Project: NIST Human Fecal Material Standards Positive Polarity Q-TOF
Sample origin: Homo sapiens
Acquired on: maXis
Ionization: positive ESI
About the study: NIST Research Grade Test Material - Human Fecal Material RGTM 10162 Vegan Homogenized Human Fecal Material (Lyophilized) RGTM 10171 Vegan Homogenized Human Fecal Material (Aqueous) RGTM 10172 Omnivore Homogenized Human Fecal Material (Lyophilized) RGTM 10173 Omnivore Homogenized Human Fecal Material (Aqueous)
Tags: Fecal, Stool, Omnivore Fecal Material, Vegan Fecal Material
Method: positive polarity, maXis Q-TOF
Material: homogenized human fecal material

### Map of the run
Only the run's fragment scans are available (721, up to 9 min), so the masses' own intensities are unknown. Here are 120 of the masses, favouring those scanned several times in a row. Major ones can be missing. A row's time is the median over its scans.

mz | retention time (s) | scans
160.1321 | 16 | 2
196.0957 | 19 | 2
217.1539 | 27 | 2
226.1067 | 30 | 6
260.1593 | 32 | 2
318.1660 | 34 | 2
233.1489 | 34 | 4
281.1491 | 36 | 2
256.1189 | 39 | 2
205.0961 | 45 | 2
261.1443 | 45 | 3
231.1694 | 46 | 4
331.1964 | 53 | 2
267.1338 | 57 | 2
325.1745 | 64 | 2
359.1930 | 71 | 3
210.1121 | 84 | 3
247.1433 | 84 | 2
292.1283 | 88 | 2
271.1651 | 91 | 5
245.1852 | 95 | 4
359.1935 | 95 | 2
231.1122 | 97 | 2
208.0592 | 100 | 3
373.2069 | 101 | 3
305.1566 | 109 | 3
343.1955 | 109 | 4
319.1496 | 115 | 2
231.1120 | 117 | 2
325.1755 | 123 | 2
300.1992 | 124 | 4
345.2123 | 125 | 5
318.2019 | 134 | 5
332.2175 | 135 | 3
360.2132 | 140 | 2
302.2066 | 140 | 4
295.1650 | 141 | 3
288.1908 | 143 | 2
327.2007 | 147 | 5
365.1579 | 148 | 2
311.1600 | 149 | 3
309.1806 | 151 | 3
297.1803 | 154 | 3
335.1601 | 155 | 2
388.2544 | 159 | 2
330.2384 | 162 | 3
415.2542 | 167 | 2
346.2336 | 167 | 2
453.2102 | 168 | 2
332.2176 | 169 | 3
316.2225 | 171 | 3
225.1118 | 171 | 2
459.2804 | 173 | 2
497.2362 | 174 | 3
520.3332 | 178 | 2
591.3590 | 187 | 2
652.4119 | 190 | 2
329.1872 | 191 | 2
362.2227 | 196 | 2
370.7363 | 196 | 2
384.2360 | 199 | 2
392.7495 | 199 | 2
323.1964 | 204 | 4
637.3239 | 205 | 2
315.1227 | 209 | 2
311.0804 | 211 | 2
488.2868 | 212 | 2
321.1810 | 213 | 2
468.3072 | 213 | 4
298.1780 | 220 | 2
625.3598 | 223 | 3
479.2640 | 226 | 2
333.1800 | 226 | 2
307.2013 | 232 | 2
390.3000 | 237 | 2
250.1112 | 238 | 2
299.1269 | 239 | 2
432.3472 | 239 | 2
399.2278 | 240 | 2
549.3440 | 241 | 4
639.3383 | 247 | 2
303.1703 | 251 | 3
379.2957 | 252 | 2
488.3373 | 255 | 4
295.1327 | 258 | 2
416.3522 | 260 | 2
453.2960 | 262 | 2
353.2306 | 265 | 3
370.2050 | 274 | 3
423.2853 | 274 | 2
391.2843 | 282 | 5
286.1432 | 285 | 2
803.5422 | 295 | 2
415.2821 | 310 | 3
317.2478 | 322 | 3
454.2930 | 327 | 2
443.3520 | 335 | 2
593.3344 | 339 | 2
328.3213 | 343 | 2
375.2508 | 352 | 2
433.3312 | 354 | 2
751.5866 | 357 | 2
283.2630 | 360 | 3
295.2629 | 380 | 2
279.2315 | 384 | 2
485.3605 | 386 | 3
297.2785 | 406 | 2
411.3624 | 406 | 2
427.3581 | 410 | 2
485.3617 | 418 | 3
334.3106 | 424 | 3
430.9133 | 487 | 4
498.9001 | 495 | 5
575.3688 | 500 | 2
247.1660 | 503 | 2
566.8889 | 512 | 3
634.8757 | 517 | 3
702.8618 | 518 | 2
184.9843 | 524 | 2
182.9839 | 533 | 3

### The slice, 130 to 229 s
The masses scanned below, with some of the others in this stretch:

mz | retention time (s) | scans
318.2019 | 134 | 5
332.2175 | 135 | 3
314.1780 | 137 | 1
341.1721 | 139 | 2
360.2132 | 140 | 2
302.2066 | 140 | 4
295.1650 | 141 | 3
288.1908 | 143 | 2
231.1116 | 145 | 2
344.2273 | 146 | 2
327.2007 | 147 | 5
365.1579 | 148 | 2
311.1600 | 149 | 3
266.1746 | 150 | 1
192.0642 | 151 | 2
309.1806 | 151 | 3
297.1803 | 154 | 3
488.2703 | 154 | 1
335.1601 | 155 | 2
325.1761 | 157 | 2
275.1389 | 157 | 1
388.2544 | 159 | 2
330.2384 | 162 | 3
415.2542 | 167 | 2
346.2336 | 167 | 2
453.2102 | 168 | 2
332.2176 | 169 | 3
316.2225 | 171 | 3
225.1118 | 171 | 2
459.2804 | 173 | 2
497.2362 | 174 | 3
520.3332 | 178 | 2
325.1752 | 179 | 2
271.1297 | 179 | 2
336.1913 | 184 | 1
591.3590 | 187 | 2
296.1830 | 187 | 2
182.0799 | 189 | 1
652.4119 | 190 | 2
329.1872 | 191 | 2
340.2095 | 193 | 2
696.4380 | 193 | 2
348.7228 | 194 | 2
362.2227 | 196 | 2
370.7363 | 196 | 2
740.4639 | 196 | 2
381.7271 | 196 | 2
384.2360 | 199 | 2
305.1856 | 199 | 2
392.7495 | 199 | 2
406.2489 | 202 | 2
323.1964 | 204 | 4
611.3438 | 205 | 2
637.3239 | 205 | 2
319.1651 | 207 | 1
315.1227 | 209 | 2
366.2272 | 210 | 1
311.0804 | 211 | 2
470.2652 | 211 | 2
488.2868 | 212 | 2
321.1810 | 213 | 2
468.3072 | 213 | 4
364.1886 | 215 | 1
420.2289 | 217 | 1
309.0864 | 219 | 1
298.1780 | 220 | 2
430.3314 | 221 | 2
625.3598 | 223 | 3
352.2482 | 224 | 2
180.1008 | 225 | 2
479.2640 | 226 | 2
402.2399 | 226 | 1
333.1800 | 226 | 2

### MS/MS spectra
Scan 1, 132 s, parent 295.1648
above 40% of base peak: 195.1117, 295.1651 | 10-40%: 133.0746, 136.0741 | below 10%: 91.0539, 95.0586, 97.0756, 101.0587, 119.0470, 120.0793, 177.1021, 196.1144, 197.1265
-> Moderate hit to H-Tyr-Ile-OH, CCC(C)C(NC(=O)C(N)Cc1ccc(O)cc1)C(=O)O; C15H22N2O4 as [M+H]+. The formula is firmer than the structure.
Assigned peaks: m/z 91.0539 C7H7+ | m/z 95.0586 C5H7N2+ | m/z 101.0587 C5H9O2+ | m/z 119.0470 C8H7O+ | m/z 133.0746 C8H9N2+ | m/z 136.0741 C8H10NO+ | m/z 195.1117 C10H15N2O2+ | m/z 197.1265 C10H17N2O2+ (loss of C5H6O2) | m/z 295.1651 precursor

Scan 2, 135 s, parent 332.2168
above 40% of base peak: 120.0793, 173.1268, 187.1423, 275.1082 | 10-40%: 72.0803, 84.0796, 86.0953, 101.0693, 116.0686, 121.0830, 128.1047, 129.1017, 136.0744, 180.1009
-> Ion C15H30N3O5+, likely [M+H]+ of C15H29N3O5; structure open.
Candidates for C15H29N3O5 [M+H]+, with the chance of each: Thr-Val-Ile, CCC(C)C(NC(=O)C(NC(=O)C(N)C(C)O)C(C)C)C(=O)O: 0.19 | Thr-Val-Leu, CC(C)CC(NC(=O)C(NC(=O)C(N)C(C)O)C(C)C)C(=O)O: 0.17 | other: 0.64
Assigned peaks: m/z 72.0803 C4H10N+ | m/z 84.0796 C5H10N+ | m/z 86.0953 C5H12N+ | m/z 101.0693 C4H9N2O+ | m/z 116.0686 C5H10NO2+ | m/z 128.1047 C7H14NO+ | m/z 129.1017 C6H13N2O+ | m/z 136.0744 C8H10NO+ | m/z 173.1268 C8H17N2O2+ | m/z 180.1009 C10H14NO2+ | m/z 187.1423 C9H19N2O2+

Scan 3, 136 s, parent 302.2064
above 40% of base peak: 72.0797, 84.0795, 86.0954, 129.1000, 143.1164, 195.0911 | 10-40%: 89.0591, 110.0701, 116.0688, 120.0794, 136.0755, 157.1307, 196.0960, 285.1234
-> Ion C14H28N3O4+, likely [M+H]+ of C14H27N3O4; structure open. A better scan would help confirm this.
Candidates for C14H27N3O4 [M+H]+, with the chance of each: Ala-Leu-Val, CC(C)CC(NC(=O)C(C)N)C(=O)NC(C(=O)O)C(C)C: 0.10 | Ala-Ile-Val, CCC(C)C(NC(=O)C(C)N)C(=O)NC(C(=O)O)C(C)C: 0.09 | other: 0.81
Assigned peaks: m/z 72.0797 C4H10N+ | m/z 84.0795 C5H10N+ | m/z 86.0954 C5H12N+ | m/z 110.0701 C5H8N3+ | m/z 116.0688 C5H10NO2+ | m/z 129.1000 C6H13N2O+ | m/z 136.0755 C8H10NO+ | m/z 143.1164 C7H15N2O+

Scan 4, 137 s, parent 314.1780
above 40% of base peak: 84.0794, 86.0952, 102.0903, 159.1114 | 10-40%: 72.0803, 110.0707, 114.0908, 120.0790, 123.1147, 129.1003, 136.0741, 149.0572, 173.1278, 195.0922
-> By mass alone: 114.0908 C6H12NO+, 86.0952 C5H12N+, 84.0794 C5H10N+, 72.0803 C4H10N+. Often a marker: 86.0952 (leucine or isoleucine immonium), 84.0794 (lysine or pipecolate immonium); isomers are possible. Formula: undetermined. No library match.

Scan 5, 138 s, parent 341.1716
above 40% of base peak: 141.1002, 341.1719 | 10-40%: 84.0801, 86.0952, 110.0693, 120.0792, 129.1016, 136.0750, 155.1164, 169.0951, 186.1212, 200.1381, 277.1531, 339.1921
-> Losses from the precursor: CH2O2 + H2O to 277.1531. By mass alone: 136.0750 C8H10NO+, 129.1016 C6H13N2O+, 86.0952 C5H12N+, 84.0801 C5H10N+. Often a marker: 136.0750 (tyrosine immonium), 86.0952 (leucine or isoleucine immonium), 84.0801 (lysine or pipecolate immonium); isomers are possible. Candidate ion formulas, none certain: C17H21N6O2+ 0.13. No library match.

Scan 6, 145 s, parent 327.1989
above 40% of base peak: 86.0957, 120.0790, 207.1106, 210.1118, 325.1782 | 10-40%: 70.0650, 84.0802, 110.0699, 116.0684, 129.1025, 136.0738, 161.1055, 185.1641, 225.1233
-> By mass alone: 161.1055 C10H13N2+, 116.0684 C5H10NO2+, 86.0957 C5H12N+, 84.0802 C5H10N+, 70.0650 C4H8N+. Often a marker: 86.0957 (leucine or isoleucine immonium), 84.0802 (lysine or pipecolate immonium), 70.0650 (proline immonium); isomers are possible. Formula: undetermined. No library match.

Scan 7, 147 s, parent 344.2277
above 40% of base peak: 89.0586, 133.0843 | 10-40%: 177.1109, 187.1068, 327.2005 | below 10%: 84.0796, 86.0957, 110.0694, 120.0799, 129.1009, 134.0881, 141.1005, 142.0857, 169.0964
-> [M+NH4]+ of C14H30O8: heptaethylene glycol, OCCOCCOCCOCCOCCOCCOCCO.
Candidates for C14H30O8 [M+NH4]+, with the chance of each: heptaethylene glycol, OCCOCCOCCOCCOCCOCCOCCO: 0.91 | other: 0.09
Assigned peaks: m/z 89.0586 C4H9O2+ | m/z 133.0843 C6H13O3+ | m/z 177.1109 C8H17O4+ | m/z 327.2005 C14H31O8+ (loss of NH3)

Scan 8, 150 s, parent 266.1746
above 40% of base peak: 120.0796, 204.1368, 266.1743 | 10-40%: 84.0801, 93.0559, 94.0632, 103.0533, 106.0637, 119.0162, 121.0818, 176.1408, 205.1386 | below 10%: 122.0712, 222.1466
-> The ion is C15H24NO3+.
Assigned peaks: m/z 84.0801 C5H10N+ | m/z 93.0559 C6H7N+• | m/z 94.0632 C6H8N+ | m/z 103.0533 C8H7+ | m/z 106.0637 C7H8N+ | m/z 122.0712 C8H10O+• | m/z 176.1408 C12H18N+ (loss of C3H6O3) | m/z 204.1368 C13H18NO+ (loss of C2H6O2) | m/z 222.1466 C13H20NO2+ (loss of C2H4O) | m/z 266.1743 precursor

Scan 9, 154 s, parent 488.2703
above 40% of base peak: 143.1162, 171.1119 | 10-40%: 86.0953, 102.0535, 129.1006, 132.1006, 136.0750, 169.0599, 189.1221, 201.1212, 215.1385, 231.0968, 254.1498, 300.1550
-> Ion C21H38N5O8+, likely [M+H]+ of C21H37N5O8; structure open.
Assigned peaks: m/z 86.0953 C5H12N+ | m/z 102.0535 C4H8NO2+ | m/z 129.1006 C6H13N2O+ | m/z 132.1006 C6H14NO2+ | m/z 136.0750 C8H10NO+ | m/z 143.1162 C7H15N2O+ | m/z 169.0599 C7H9N2O3+ | m/z 171.1119 C8H15N2O2+ | m/z 189.1221 C8H17N2O3+ | m/z 201.1212 C9H17N2O3+ | m/z 215.1385 C10H19N2O3+ | m/z 231.0968 C9H15N2O5+ | m/z 300.1550 C18H22NO3+

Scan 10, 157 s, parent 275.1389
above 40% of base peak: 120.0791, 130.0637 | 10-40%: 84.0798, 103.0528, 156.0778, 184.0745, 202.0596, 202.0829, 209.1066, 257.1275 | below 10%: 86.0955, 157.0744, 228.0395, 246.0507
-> Ion C15H19N2O3+, likely [M+H]+ of C15H18N2O3; structure open.
Assigned peaks: m/z 84.0798 C5H10N+ | m/z 86.0955 C5H12N+ | m/z 103.0528 C8H7+ | m/z 130.0637 C9H8N+ | m/z 157.0744 C10H9N2+ | m/z 202.0596 C12H10O3+• | m/z 209.1066 C14H13N2+ | m/z 257.1275 C15H17N2O2+ (loss of H2O)

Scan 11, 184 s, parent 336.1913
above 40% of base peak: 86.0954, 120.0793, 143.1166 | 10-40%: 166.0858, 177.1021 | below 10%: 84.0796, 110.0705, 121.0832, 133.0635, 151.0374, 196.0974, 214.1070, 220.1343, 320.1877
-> Ion C17H26N3O4+, likely [M+H]+ of C17H25N3O4; structure open.
Assigned peaks: m/z 84.0796 C5H10N+ | m/z 86.0954 C5H12N+ | m/z 110.0705 C5H8N3+ | m/z 133.0635 C9H9O+ | m/z 143.1166 C7H15N2O+ | m/z 151.0374 C8H7O3+ | m/z 166.0858 C9H12NO2+ | m/z 214.1070 C10H16NO4+

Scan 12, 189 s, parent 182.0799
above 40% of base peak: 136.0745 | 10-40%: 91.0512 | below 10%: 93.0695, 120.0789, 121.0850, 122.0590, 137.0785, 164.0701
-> Ion C9H12NO3+, likely [M+H]+ of C9H11NO3; structure open.
Assigned peaks: m/z 93.0695 C7H9+ (loss of C2H3NO3) | m/z 122.0590 C7H8NO+ (loss of C2H4O2) | m/z 136.0745 C8H10NO+ (loss of CH2O2) | m/z 164.0701 C9H10NO2+ (loss of H2O)

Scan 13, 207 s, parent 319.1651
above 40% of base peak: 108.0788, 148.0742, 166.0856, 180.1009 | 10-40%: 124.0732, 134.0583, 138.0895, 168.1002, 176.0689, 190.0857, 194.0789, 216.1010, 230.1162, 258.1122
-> Ion C17H23N2O4+, likely [M+H]+ of C17H22N2O4; structure open. A better scan would help confirm this.
Assigned peaks: m/z 108.0788 C7H10N+ | m/z 134.0583 C8H8NO+ | m/z 138.0895 C8H12NO+ | m/z 148.0742 C9H10NO+ | m/z 166.0856 C9H12NO2+ | m/z 168.1002 C9H14NO2+ | m/z 176.0689 C10H10NO2+ | m/z 180.1009 C10H14NO2+ | m/z 190.0857 C11H12NO2+ | m/z 194.0789 C10H12NO3+ | m/z 216.1010 C13H14NO2+ | m/z 230.1162 C14H16NO2+ (loss of C3H7NO2)

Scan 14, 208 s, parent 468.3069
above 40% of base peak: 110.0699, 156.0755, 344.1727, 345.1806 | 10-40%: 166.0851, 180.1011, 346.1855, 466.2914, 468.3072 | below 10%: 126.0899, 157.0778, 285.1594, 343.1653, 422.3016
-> Ion formula probably C24H42N3O6+. A better scan would help confirm this.

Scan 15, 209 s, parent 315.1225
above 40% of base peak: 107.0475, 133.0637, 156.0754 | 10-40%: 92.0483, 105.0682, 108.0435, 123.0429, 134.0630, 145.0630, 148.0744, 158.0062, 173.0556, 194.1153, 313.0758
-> Ion formula probably C18H19O5+. Some main peaks are unassigned, so the spectrum may be mixed.

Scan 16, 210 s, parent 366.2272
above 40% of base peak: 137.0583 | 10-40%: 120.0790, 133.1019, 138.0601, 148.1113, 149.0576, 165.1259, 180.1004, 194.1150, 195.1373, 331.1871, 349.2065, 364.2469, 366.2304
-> Ion C20H32NO5+, likely [M+H]+ of C20H31NO5; structure open.
Candidates for C20H31NO5 [M+H]+, with the chance of each: COc1cc(CNC(=O)CCCCCCCCCCC(=O)O)ccc1O: 0.40 | COC(=O)N1CC(c2ccc(OC)c(OC(C)(C)C)c2)C(C)(C(C)O)C1: 0.11 | other: 0.49
Assigned peaks: m/z 137.0583 C8H9O2+ | m/z 148.1113 C10H14N+ | m/z 149.0576 C9H9O2+ | m/z 165.1259 C11H17O+ | m/z 180.1004 C10H14NO2+ | m/z 194.1150 C11H16NO2+ | m/z 195.1373 C12H19O2+ | m/z 331.1871 C20H27O4+ (loss of H2O + NH3)

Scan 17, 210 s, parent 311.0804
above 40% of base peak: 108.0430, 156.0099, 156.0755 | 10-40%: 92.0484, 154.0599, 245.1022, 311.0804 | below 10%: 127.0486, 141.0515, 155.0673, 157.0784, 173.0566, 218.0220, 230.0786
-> [M+H]+ of C12H14N4O4S, probably Sulfadimethoxine, COc1cc(NS(=O)(=O)c2ccc(N)cc2)nc(OC)n1. Likely class: Benzene and substituted derivatives.
Candidates for C12H14N4O4S [M+H]+, with the chance of each: Sulfadimethoxine, COc1cc(NS(=O)(=O)c2ccc(N)cc2)nc(OC)n1: 0.79 | sulphamoprine, COc1cc(OC)nc(NS(=O)(=O)c2ccc(N)cc2)n1: 0.09 | Sulfadoxine, COc1ncnc(NS(=O)(=O)c2ccc(N)cc2)c1OC: 0.05 | other: 0.07
Assigned peaks: m/z 92.0484 C6H6N+ | m/z 108.0430 C6H6NO+ | m/z 127.0486 C5H7N2O2+ | m/z 154.0599 C6H8N3O2+ | m/z 156.0099 C6H6NO2S+ | m/z 156.0755 C6H10N3O2+ | m/z 218.0220 C6H8N3O4S+ (loss of C6H7N) | m/z 245.1022 C12H13N4O2+ (loss of H2O2S) | m/z 311.0804 precursor

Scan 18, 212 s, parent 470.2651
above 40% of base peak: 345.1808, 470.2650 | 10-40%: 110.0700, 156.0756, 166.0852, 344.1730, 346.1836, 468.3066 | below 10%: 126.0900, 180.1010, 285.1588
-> Candidate ion formulas, none certain: C26H36N3O5+ 0.16. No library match.

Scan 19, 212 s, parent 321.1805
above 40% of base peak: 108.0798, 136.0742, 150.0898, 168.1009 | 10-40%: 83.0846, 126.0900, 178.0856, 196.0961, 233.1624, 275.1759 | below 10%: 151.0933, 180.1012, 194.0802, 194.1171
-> Ion C17H25N2O4+, likely [M+H]+ of C17H24N2O4; structure open. A better scan would help confirm this.
Assigned peaks: m/z 83.0846 C6H11+ | m/z 108.0798 C7H10N+ | m/z 126.0900 C7H12NO+ | m/z 136.0742 C8H10NO+ | m/z 150.0898 C9H12NO+ | m/z 168.1009 C9H14NO2+ | m/z 178.0856 C10H12NO2+ | m/z 180.1012 C10H14NO2+ | m/z 194.0802 C10H12NO3+ | m/z 194.1171 C11H16NO2+ | m/z 196.0961 C10H14NO3+ | m/z 233.1624 C14H21N2O+ (loss of C3H4O3)

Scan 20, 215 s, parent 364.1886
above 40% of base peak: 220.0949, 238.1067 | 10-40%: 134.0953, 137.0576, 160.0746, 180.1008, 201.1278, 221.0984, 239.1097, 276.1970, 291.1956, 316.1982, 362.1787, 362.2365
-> By mass alone: 134.0953 C9H12N+. Candidate ion formulas, none certain: C15H30N3O5S+ 0.28. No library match.

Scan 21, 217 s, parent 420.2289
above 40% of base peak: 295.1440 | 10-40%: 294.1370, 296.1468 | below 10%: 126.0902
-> Ion formula probably C25H30N3O3+.
Assigned peaks: m/z 126.0902 C7H12NO+ | m/z 294.1370 C23H18+• | m/z 295.1440 C23H19+

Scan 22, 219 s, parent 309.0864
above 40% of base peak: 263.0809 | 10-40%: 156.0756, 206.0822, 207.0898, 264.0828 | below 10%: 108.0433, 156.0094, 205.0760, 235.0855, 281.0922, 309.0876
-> [M+H]+ of C17H12N2O4, probably Flazin, O=C(O)c1cc2c([nH]c3ccccc32)c(-c2ccc(CO)o2)n1.
Candidates for C17H12N2O4 [M+H]+, with the chance of each: Flazin, O=C(O)c1cc2c([nH]c3ccccc32)c(-c2ccc(CO)o2)n1: 0.79 | other: 0.21
Assigned peaks: m/z 108.0433 C6H6NO+ | m/z 206.0822 C14H10N2+• | m/z 207.0898 C14H11N2+ | m/z 235.0855 C15H11N2O+ (loss of C2H2O3) | m/z 263.0809 C16H11N2O2+ (loss of CH2O2) | m/z 309.0876 precursor

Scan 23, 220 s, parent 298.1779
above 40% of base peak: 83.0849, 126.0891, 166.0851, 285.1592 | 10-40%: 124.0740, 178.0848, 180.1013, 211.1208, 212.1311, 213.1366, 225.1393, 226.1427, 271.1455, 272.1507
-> By mass alone: 83.0849 C6H11+. Formula: undetermined. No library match.

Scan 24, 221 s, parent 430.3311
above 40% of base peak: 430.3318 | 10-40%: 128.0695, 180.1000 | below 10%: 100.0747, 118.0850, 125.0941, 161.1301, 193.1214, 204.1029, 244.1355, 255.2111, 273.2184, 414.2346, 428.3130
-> Candidate ion formulas, none certain: C27H44NO3+ 0.70. Top candidate: [M+H]+ of C27H43NO3. Under C27H44NO3+: fragments: 273.2184 C19H29O+, 193.1214 C12H17O2+, 180.1000 C10H14NO2+, 161.1301 C12H17+, 128.0695 C6H10NO2+, 125.0941 C8H13O+, 118.0850 C5H12NO2+, 100.0747 C5H10NO+. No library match.

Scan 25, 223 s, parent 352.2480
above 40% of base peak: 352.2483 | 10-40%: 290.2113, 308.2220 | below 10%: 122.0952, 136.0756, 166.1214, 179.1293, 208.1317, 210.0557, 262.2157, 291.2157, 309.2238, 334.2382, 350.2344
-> By mass alone: 136.0756 C8H10NO+, 122.0952 C8H12N+. Formula: undetermined. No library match.

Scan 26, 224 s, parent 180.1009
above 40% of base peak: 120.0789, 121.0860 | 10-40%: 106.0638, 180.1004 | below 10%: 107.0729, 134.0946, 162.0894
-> Ion C10H14NO2+, likely [M+H]+ of C10H13NO2; structure open. Likely class: Pyridines and derivatives.
Assigned peaks: m/z 106.0638 C7H8N+ (loss of C3H6O2) | m/z 134.0946 C9H12N+ (loss of CH2O2) | m/z 162.0894 C10H12NO+ (loss of H2O) | m/z 180.1004 precursor

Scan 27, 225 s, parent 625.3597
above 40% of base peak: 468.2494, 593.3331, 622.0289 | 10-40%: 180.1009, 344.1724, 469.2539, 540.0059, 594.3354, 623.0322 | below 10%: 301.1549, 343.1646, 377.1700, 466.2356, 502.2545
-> Ion C34H49N4O7+, likely [M+H]+ of C34H48N4O7; structure open.

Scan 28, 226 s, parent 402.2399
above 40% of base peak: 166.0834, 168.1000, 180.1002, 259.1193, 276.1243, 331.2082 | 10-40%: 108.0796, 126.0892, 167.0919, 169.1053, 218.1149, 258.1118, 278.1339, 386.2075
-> By mass alone: 108.0796 C7H10N+. Formula: undetermined. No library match.

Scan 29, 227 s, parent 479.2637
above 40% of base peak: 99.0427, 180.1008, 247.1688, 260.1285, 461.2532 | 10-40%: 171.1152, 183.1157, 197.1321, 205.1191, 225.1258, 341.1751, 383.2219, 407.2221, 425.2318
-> By mass alone: 171.1152 C13H15+. Candidate ion formulas, none certain: C27H35N4O4+ 0.32. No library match.

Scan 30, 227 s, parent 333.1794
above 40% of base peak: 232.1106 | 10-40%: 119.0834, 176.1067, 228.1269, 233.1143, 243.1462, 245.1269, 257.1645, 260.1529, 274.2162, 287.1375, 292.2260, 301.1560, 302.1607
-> Ion C18H25N2O4+, likely [M+H]+ of C18H24N2O4; structure open. A better scan would help confirm this.
Assigned peaks: m/z 119.0834 C9H11+ | m/z 232.1106 C17H14N+ | m/z 243.1462 C15H19N2O+ (loss of C3H6O3) | m/z 245.1269 C14H17N2O2+ (loss of C4H8O2) | m/z 287.1375 C16H19N2O3+ (loss of C2H6O) | m/z 302.1607 C17H22N2O3+•

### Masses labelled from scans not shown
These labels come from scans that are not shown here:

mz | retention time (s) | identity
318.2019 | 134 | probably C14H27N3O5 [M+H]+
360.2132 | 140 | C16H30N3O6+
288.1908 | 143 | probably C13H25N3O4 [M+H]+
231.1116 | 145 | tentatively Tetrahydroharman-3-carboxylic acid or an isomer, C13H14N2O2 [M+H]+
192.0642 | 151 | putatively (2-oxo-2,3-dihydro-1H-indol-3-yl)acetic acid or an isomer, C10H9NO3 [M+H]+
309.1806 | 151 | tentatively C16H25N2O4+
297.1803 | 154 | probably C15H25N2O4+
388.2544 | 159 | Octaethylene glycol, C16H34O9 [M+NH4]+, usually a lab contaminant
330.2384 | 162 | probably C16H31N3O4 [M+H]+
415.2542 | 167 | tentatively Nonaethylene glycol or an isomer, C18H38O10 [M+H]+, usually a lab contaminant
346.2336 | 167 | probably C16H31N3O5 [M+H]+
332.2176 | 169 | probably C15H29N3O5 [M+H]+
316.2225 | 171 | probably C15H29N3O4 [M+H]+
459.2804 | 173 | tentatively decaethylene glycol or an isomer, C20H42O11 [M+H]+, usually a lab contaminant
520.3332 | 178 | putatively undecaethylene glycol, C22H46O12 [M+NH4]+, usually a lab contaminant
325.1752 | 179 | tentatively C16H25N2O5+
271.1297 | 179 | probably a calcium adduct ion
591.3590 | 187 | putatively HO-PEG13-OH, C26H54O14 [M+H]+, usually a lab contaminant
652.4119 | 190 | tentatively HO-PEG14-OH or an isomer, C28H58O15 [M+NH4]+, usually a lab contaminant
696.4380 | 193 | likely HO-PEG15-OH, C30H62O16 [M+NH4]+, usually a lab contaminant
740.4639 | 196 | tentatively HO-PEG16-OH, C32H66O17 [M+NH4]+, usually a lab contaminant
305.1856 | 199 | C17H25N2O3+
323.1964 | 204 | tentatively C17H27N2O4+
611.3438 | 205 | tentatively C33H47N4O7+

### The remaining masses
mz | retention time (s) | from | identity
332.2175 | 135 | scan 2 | probably C15H29N3O5 [M+H]+
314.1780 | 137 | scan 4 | unknown
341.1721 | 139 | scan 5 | unknown
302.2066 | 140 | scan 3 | probably C14H27N3O4 [M+H]+
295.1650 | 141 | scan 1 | tentatively H-Tyr-Ile-OH or an isomer, C15H22N2O4 [M+H]+
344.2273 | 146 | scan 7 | heptaethylene glycol, C14H30O8 [M+NH4]+, usually a lab contaminant
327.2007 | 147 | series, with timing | probably [M+H]+ of the molecule that gives 344.2273 (heptaethylene glycol), usually a lab contaminant
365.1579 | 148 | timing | probably [M+K]+ of the molecule that gives 344.2273 (heptaethylene glycol), usually a lab contaminant
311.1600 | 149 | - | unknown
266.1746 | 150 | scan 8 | C15H24NO3+
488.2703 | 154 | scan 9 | probably C21H37N5O8 [M+H]+
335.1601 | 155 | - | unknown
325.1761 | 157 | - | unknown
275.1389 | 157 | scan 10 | probably C15H18N2O3 [M+H]+
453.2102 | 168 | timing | probably [M+K]+ of the molecule that gives 415.2542 (tentatively Nonaethylene glycol or an isomer), usually a lab contaminant
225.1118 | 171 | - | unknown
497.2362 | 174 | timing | probably [M+K]+ of the molecule that gives 459.2804 (tentatively decaethylene glycol or an isomer), usually a lab contaminant
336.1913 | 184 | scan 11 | probably C17H25N3O4 [M+H]+
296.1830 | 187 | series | probably an ethoxylated polymer, in a series with steps of C2H4O
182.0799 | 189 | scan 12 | probably C9H11NO3 [M+H]+
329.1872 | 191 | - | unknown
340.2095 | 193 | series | probably an ethoxylated polymer, in a series with steps of C2H4O
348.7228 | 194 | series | probably an ethoxylated polymer, in a series with steps of C2H4O
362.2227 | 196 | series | probably an ethoxylated polymer, in a series with steps of C2H4O
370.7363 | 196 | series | probably an ethoxylated polymer, in a series with steps of C2H4O
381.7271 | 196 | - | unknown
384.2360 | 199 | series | probably an ethoxylated polymer, in a series with steps of C2H4O
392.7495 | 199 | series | probably an ethoxylated polymer, in a series with steps of C2H4O
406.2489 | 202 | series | probably an ethoxylated polymer, in a series with steps of C2H4O
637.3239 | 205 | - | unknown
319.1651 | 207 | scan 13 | probably C17H22N2O4 [M+H]+
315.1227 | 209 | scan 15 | tentatively C18H19O5+ (the spectrum may be mixed)
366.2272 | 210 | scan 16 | probably C20H31NO5 [M+H]+
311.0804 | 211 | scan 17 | likely Sulfadimethoxine, C12H14N4O4S [M+H]+, often an added standard
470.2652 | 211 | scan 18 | unknown
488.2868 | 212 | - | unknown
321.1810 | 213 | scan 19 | probably C17H24N2O4 [M+H]+
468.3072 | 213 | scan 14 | tentatively C24H42N3O6+
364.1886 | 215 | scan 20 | unknown
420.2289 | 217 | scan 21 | tentatively C25H30N3O3+
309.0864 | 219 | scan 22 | likely Flazin, C17H12N2O4 [M+H]+
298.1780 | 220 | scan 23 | unknown
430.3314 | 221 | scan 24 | unknown
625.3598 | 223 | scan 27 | probably C34H48N4O7 [M+H]+
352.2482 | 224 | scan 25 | unknown
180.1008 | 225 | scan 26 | probably C10H13NO2 [M+H]+
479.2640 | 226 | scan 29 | unknown
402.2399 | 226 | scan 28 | unknown
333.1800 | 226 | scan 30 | probably C18H24N2O4 [M+H]+

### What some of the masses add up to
- At 146 s, 3 masses probably come from one molecule, heptaethylene glycol (C14H30O8), usually a lab contaminant: 344.2273 [M+NH4]+, 327.2007 [M+H]+ and 365.1579 [M+K]+.
- At 167 s, 2 masses probably come from one molecule, tentatively Nonaethylene glycol or an isomer (C18H38O10), usually a lab contaminant: 415.2542 [M+H]+ and 453.2102 [M+K]+.
- At 173 s, 2 masses probably come from one molecule, tentatively decaethylene glycol or an isomer (C20H42O11), usually a lab contaminant: 459.2804 [M+H]+ and 497.2362 [M+K]+.